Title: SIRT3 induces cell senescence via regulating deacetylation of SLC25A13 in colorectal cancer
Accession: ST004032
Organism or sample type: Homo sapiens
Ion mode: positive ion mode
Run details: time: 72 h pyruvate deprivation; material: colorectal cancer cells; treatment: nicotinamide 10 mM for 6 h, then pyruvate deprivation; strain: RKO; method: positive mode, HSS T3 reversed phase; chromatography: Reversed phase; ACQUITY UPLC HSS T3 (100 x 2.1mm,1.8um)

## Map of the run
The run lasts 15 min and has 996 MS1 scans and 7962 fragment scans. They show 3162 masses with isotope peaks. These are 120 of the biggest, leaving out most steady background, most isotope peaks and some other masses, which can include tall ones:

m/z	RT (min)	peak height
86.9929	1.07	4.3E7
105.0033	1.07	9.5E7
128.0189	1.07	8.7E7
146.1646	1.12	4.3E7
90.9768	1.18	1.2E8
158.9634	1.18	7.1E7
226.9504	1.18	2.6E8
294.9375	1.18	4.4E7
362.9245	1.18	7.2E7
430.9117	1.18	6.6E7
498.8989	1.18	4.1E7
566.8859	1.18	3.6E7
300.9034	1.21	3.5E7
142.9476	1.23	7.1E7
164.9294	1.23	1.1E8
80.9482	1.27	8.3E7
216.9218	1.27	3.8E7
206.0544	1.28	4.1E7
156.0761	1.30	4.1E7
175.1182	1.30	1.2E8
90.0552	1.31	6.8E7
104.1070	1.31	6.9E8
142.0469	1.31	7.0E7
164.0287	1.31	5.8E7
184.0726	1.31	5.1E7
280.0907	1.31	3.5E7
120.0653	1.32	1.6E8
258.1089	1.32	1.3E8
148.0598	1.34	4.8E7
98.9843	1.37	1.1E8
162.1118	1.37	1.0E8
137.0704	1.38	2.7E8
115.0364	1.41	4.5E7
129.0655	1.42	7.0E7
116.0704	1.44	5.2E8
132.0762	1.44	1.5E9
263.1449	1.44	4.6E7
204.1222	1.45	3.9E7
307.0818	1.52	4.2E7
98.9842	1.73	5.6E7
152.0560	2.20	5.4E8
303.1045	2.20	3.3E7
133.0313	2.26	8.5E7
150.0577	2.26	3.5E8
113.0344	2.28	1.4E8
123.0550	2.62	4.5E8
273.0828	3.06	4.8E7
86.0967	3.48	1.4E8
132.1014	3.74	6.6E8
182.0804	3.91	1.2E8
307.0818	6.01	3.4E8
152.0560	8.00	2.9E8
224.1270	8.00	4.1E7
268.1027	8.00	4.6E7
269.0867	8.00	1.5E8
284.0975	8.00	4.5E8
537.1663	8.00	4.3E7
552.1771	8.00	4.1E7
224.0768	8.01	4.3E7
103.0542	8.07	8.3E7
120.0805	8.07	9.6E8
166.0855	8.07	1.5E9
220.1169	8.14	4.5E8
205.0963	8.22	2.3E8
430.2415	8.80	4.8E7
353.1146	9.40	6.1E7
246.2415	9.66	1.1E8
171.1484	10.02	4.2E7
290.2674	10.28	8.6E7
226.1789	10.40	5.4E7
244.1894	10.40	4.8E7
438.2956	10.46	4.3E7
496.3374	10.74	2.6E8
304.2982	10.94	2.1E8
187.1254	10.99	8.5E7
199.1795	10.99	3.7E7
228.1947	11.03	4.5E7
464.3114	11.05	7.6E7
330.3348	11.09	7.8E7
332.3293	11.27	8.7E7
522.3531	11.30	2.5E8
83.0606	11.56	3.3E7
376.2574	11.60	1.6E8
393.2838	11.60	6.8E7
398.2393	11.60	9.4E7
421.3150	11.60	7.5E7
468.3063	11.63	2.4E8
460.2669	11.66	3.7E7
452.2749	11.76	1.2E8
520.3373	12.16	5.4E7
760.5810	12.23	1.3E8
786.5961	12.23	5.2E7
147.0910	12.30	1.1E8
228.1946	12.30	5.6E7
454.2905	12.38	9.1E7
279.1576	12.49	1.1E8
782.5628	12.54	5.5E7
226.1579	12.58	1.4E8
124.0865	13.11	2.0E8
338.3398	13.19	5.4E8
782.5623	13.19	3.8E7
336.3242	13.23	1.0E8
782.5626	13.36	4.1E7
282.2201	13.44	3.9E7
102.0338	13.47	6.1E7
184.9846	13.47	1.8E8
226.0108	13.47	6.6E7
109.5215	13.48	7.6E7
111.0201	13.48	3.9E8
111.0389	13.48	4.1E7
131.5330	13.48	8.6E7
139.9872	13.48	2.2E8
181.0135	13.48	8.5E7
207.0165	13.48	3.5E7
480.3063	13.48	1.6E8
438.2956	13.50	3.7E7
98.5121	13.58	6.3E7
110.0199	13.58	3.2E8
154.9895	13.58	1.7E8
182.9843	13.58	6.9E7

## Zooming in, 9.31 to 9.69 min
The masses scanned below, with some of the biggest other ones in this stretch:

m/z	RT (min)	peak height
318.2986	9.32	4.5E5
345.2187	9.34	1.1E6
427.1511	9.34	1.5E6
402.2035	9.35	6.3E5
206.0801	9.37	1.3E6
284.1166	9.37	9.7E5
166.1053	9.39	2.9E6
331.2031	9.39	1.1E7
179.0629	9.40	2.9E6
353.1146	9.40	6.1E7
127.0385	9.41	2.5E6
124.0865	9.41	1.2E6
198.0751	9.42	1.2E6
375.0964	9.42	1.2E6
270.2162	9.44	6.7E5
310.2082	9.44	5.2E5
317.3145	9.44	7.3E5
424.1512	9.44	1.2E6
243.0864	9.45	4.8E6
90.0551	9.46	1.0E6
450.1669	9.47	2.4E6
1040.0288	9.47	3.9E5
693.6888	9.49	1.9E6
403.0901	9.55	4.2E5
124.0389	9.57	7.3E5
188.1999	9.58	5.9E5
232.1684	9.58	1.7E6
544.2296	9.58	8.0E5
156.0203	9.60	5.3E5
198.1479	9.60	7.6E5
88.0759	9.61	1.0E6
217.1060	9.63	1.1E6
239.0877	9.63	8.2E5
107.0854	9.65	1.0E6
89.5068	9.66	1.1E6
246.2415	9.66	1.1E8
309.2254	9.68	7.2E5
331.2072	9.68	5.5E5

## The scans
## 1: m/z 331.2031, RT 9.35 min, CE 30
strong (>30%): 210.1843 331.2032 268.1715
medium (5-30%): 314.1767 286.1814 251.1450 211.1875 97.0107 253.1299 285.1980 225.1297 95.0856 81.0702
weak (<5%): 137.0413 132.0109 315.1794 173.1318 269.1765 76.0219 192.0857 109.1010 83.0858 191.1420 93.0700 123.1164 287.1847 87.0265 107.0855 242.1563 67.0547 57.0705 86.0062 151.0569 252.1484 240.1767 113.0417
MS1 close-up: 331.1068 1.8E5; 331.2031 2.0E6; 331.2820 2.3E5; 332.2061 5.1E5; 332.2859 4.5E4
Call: The ion is C16H31N2O3S+.

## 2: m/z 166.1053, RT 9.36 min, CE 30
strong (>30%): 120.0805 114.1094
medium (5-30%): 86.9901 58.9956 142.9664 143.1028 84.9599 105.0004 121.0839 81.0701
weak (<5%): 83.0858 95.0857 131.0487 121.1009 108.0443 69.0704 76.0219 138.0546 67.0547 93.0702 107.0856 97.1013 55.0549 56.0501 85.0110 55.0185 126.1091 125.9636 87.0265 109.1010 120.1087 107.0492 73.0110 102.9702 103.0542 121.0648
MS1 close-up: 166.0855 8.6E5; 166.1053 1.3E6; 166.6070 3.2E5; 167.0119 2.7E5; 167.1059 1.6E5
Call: No annotation. The spectrum may be mixed.

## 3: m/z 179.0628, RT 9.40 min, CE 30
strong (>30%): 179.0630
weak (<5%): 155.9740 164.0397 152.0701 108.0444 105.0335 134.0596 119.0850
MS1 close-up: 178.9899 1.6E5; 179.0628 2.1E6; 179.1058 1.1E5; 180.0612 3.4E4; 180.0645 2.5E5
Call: Fragments with one fitting formula: 119.0850 C9H11+.

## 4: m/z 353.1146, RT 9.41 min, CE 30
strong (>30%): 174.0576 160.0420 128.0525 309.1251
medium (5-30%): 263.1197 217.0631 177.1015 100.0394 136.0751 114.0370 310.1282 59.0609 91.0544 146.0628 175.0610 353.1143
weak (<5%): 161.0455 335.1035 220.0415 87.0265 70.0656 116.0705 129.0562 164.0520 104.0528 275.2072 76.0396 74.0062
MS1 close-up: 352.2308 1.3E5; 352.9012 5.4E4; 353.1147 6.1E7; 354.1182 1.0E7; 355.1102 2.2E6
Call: Tentatively Benzylpenicilloic acid, CC1(C)SC(C(NC(=O)Cc2ccccc2)C(=O)O)NC1C(=O)O (C16H20N2O5S, [M+H]+). Likely class: Carboxylic acids and derivatives.
Peak assignments:
  59.0609 C2H7N2+
  91.0544 C7H7+
  100.0394 C4H6NO2+
  114.0370 C5H8NS+
  128.0525 C6H10NS+
  136.0751 C8H10NO+
  146.0628 C6H12NOS+
  160.0420 C6H10NO2S+ loss of C10H11NO3
  174.0576 C7H12NO2S+ loss of C9H9NO3
  177.1015 C10H13N2O+ loss of C6H8O4S
  217.0631 C8H13N2O3S+ loss of C8H8O2
  353.1143 C16H21N2O5S+ (precursor)
Chance of each structure for C16H20N2O5S [M+H]+:
  Benzylpenicilloic acid, CC1(C)SC(C(NC(=O)Cc2ccccc2)C(=O)O)NC1C(=O)O, p=0.70
  CC1(C)C(C(=O)O)N2C(=O)C(NC(=O)Cc3ccccc3)C2[SH]1O, p=0.07
  none of these, p=0.23

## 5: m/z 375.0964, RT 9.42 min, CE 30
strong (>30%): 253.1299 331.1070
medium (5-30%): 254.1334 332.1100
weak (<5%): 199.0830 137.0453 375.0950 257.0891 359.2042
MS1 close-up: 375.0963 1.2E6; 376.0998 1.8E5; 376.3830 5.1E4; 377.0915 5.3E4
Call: Comes out with scan 4, and the two masses fit one molecule, C16H20N2O5S, as [M+H]+ there and [M+Na]+ here. Tentatively Benzylpenicilloic acid, CC1(C)SC(C(NC(=O)Cc2ccccc2)C(=O)O)NC1C(=O)O (C16H20N2O5S, [M+Na]+).
Peak assignments:
  253.1299 C14H18N2NaO+ loss of C2H2O4S
  375.0950 C16H20N2NaO5S+ (precursor)
Chance of each structure for C16H20N2O5S [M+Na]+:
  Benzylpenicilloic acid, CC1(C)SC(C(NC(=O)Cc2ccccc2)C(=O)O)NC1C(=O)O, p=0.54
  CC(C)(S)C(NC=C(NC(=O)Cc1ccccc1)C(=O)O)C(=O)O, p=0.10
  CC1(C)C(C(=O)O)N2C(=O)C(NC(=O)Cc3ccccc3)C2[SH]1O, p=0.05
  none of these, p=0.31

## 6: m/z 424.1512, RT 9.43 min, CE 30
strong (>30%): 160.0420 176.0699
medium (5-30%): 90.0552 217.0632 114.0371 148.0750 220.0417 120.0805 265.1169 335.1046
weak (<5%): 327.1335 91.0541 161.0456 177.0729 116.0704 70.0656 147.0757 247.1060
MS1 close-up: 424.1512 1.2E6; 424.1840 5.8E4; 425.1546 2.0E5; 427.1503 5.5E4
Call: Best ion formula, uncertain: C19H26N3O6S+.
Peak assignments:
  90.0552 C3H8NO2+
  91.0541 C7H7+
  114.0371 C5H8NS+
  116.0704 C5H10NO2+
  120.0805 C8H10N+
  148.0750 C9H10NO+
  160.0420 C6H10NO2S+
  176.0699 C10H10NO2+
  220.0417 C11H10NO2S+
  327.1335 C18H19N2O4+
  335.1046 C16H19N2O4S+ loss of C3H7NO2

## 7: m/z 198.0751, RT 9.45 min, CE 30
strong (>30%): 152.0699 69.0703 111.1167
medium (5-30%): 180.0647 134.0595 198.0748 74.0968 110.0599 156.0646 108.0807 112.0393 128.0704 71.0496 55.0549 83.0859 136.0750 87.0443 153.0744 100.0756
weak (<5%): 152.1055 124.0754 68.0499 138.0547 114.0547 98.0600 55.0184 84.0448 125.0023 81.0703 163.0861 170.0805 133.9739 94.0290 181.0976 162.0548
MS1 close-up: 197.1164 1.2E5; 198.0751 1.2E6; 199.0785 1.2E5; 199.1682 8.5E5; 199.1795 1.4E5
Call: Ion C9H12NO4+, likely [M+H]+ of C9H11NO4; structure open.
Peak assignments:
  55.0549 C4H7+ loss of C5H5NO4
  68.0499 C4H6N+ loss of C5H6O4
  69.0703 C5H9+ loss of C4H3NO4
  71.0496 C4H7O+ loss of C5H5NO3
  83.0859 C6H11+ loss of C3HNO4
  87.0443 C4H7O2+ loss of C5H5NO2
  98.0600 C5H8NO+ loss of C4H4O3
  100.0756 C5H10NO+ loss of C4H2O3
  108.0807 C7H10N+ loss of C2H2O4
  110.0599 C6H8NO+ loss of C3H4O3
  112.0393 C5H6NO2+ loss of C4H6O2
  114.0547 C5H8NO2+ loss of C4H4O2
  124.0754 C7H10NO+ loss of C2H2O3
  128.0704 C6H10NO2+ loss of C3H2O2
  134.0595 C8H8NO+ loss of CH2O2 + H2O
  136.0750 C8H10NO+ loss of CH2O3
  138.0547 C7H8NO2+ loss of C2H4O2
  152.0699 C8H10NO2+ loss of CH2O2
  156.0646 C7H10NO3+ loss of C2H2O
  180.0647 C9H10NO3+ loss of H2O
  198.0748 C9H12NO4+ (precursor)

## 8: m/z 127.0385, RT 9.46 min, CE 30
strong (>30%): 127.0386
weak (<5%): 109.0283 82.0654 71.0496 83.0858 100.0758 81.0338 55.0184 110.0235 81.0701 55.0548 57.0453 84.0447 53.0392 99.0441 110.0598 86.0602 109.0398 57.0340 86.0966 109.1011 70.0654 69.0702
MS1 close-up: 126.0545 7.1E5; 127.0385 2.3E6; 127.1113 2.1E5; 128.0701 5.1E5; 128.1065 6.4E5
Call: Neutral losses: H2O to 109.0283, CO to 99.0441, CH2O2 to 81.0338, C2H2O3 to 53.0392. Fragments with one fitting formula: 109.0283 C6H5O2+, 99.0441 C5H7O2+, 81.0338 C5H5O+, 71.0496 C4H7O+, 57.0340 C3H5O+.

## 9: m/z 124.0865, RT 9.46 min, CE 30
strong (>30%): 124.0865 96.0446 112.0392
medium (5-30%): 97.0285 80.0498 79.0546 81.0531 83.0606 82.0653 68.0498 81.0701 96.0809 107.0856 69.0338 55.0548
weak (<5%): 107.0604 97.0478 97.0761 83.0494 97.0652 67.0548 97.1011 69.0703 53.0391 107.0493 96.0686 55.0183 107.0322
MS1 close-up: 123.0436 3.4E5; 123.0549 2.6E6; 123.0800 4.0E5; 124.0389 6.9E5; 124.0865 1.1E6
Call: Best ion formula, uncertain: C6H10N3+.

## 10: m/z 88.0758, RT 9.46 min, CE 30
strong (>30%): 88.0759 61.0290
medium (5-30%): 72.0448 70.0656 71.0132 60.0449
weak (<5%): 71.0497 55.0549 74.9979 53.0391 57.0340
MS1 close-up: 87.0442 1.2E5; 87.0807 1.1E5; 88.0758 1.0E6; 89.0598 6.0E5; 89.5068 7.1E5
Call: Ion C4H10NO+, likely [M+H]+ of C4H9NO; structure open.

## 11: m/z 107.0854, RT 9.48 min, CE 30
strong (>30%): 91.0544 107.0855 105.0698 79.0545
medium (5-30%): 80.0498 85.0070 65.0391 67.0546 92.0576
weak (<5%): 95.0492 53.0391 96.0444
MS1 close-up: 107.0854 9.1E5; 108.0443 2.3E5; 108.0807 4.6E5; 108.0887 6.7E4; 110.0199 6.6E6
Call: Best ion formula, uncertain: C8H11+.
Peak assignments:
  65.0391 C5H5+ loss of C3H6
  67.0546 C5H7+ loss of C3H4
  79.0545 C6H7+ loss of C2H4
  91.0544 C7H7+ loss of CH4
  107.0855 C8H11+ (precursor)

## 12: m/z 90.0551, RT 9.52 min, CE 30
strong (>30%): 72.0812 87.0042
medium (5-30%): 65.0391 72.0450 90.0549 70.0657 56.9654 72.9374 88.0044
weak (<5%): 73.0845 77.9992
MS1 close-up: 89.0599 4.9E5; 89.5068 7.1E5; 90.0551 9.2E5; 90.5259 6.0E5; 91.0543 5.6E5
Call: Unknown. The spectrum may be mixed.

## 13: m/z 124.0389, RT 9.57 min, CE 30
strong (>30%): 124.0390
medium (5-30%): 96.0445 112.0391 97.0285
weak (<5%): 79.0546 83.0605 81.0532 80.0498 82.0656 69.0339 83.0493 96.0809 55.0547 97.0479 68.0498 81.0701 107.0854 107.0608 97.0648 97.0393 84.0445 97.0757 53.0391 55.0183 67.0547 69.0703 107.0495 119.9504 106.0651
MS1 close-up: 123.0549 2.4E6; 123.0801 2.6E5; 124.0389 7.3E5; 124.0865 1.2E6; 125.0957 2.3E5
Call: Best ion formula, uncertain: C6H6NO2+. The spectrum may be mixed.
Peak assignments:
  53.0391 C4H5+ loss of C2HNO2
  68.0498 C4H6N+ loss of C2O2
  69.0339 C4H5O+ loss of C2HNO
  80.0498 C5H6N+ loss of CO2
  96.0445 C5H6NO+ loss of CO
  97.0285 C5H5O2+ loss of HCN
  124.0390 C6H6NO2+ (precursor)

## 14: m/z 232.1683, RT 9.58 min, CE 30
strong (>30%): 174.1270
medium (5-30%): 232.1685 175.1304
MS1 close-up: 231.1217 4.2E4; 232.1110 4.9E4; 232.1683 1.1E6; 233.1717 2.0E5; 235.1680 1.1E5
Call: Ion C15H22NO+, likely [M+H]+ of C15H21NO; structure open.
Peak assignments:
  174.1270 C12H16N+ loss of C3H6O
  232.1685 C15H22NO+ (precursor)

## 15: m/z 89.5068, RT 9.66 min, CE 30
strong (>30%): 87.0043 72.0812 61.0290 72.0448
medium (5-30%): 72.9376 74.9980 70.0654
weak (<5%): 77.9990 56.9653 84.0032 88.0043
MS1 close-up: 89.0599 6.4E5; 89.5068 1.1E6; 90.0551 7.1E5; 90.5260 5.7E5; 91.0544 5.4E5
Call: Unassigned. The spectrum may be mixed.

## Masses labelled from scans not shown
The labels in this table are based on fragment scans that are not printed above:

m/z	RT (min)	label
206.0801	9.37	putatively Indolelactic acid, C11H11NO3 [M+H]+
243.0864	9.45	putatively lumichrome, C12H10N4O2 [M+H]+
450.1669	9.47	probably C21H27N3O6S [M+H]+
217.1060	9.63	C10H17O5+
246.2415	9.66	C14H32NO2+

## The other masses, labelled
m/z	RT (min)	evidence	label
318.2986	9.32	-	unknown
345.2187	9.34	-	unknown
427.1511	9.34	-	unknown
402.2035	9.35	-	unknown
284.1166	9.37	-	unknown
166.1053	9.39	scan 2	unknown
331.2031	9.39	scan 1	probably C16H31N2O3S+
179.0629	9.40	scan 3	unknown
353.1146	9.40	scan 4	tentatively Benzylpenicilloic acid, C16H20N2O5S [M+H]+
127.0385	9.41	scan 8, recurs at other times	unknown (perhaps background, or a peak's tail)
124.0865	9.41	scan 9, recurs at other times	tentatively C6H10N3+ (perhaps background, or a peak's tail)
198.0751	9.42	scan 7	probably C9H11NO4 [M+H]+
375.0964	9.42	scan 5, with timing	probably [M+Na]+ of the molecule that gives 353.1146 (tentatively Benzylpenicilloic acid)
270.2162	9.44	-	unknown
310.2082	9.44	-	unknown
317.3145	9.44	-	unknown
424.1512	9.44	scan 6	tentatively C19H26N3O6S+
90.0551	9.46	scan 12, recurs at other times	unknown (perhaps background, or a peak's tail)
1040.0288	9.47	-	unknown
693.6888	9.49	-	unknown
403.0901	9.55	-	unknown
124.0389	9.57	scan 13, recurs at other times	tentatively C6H6NO2+ (the spectrum may be mixed) (perhaps background, or a peak's tail)
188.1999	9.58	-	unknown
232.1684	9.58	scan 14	probably C15H21NO [M+H]+
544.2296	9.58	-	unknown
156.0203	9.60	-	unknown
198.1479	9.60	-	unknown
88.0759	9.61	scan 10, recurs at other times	probably C4H9NO [M+H]+ (perhaps background, or a peak's tail)
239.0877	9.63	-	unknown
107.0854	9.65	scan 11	tentatively C8H11+
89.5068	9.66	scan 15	unknown
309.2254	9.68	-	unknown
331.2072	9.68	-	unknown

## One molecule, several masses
- At 9.40 min, 2 masses probably come from one molecule, tentatively Benzylpenicilloic acid (C16H20N2O5S): 353.1146 [M+H]+ and 375.0964 [M+Na]+.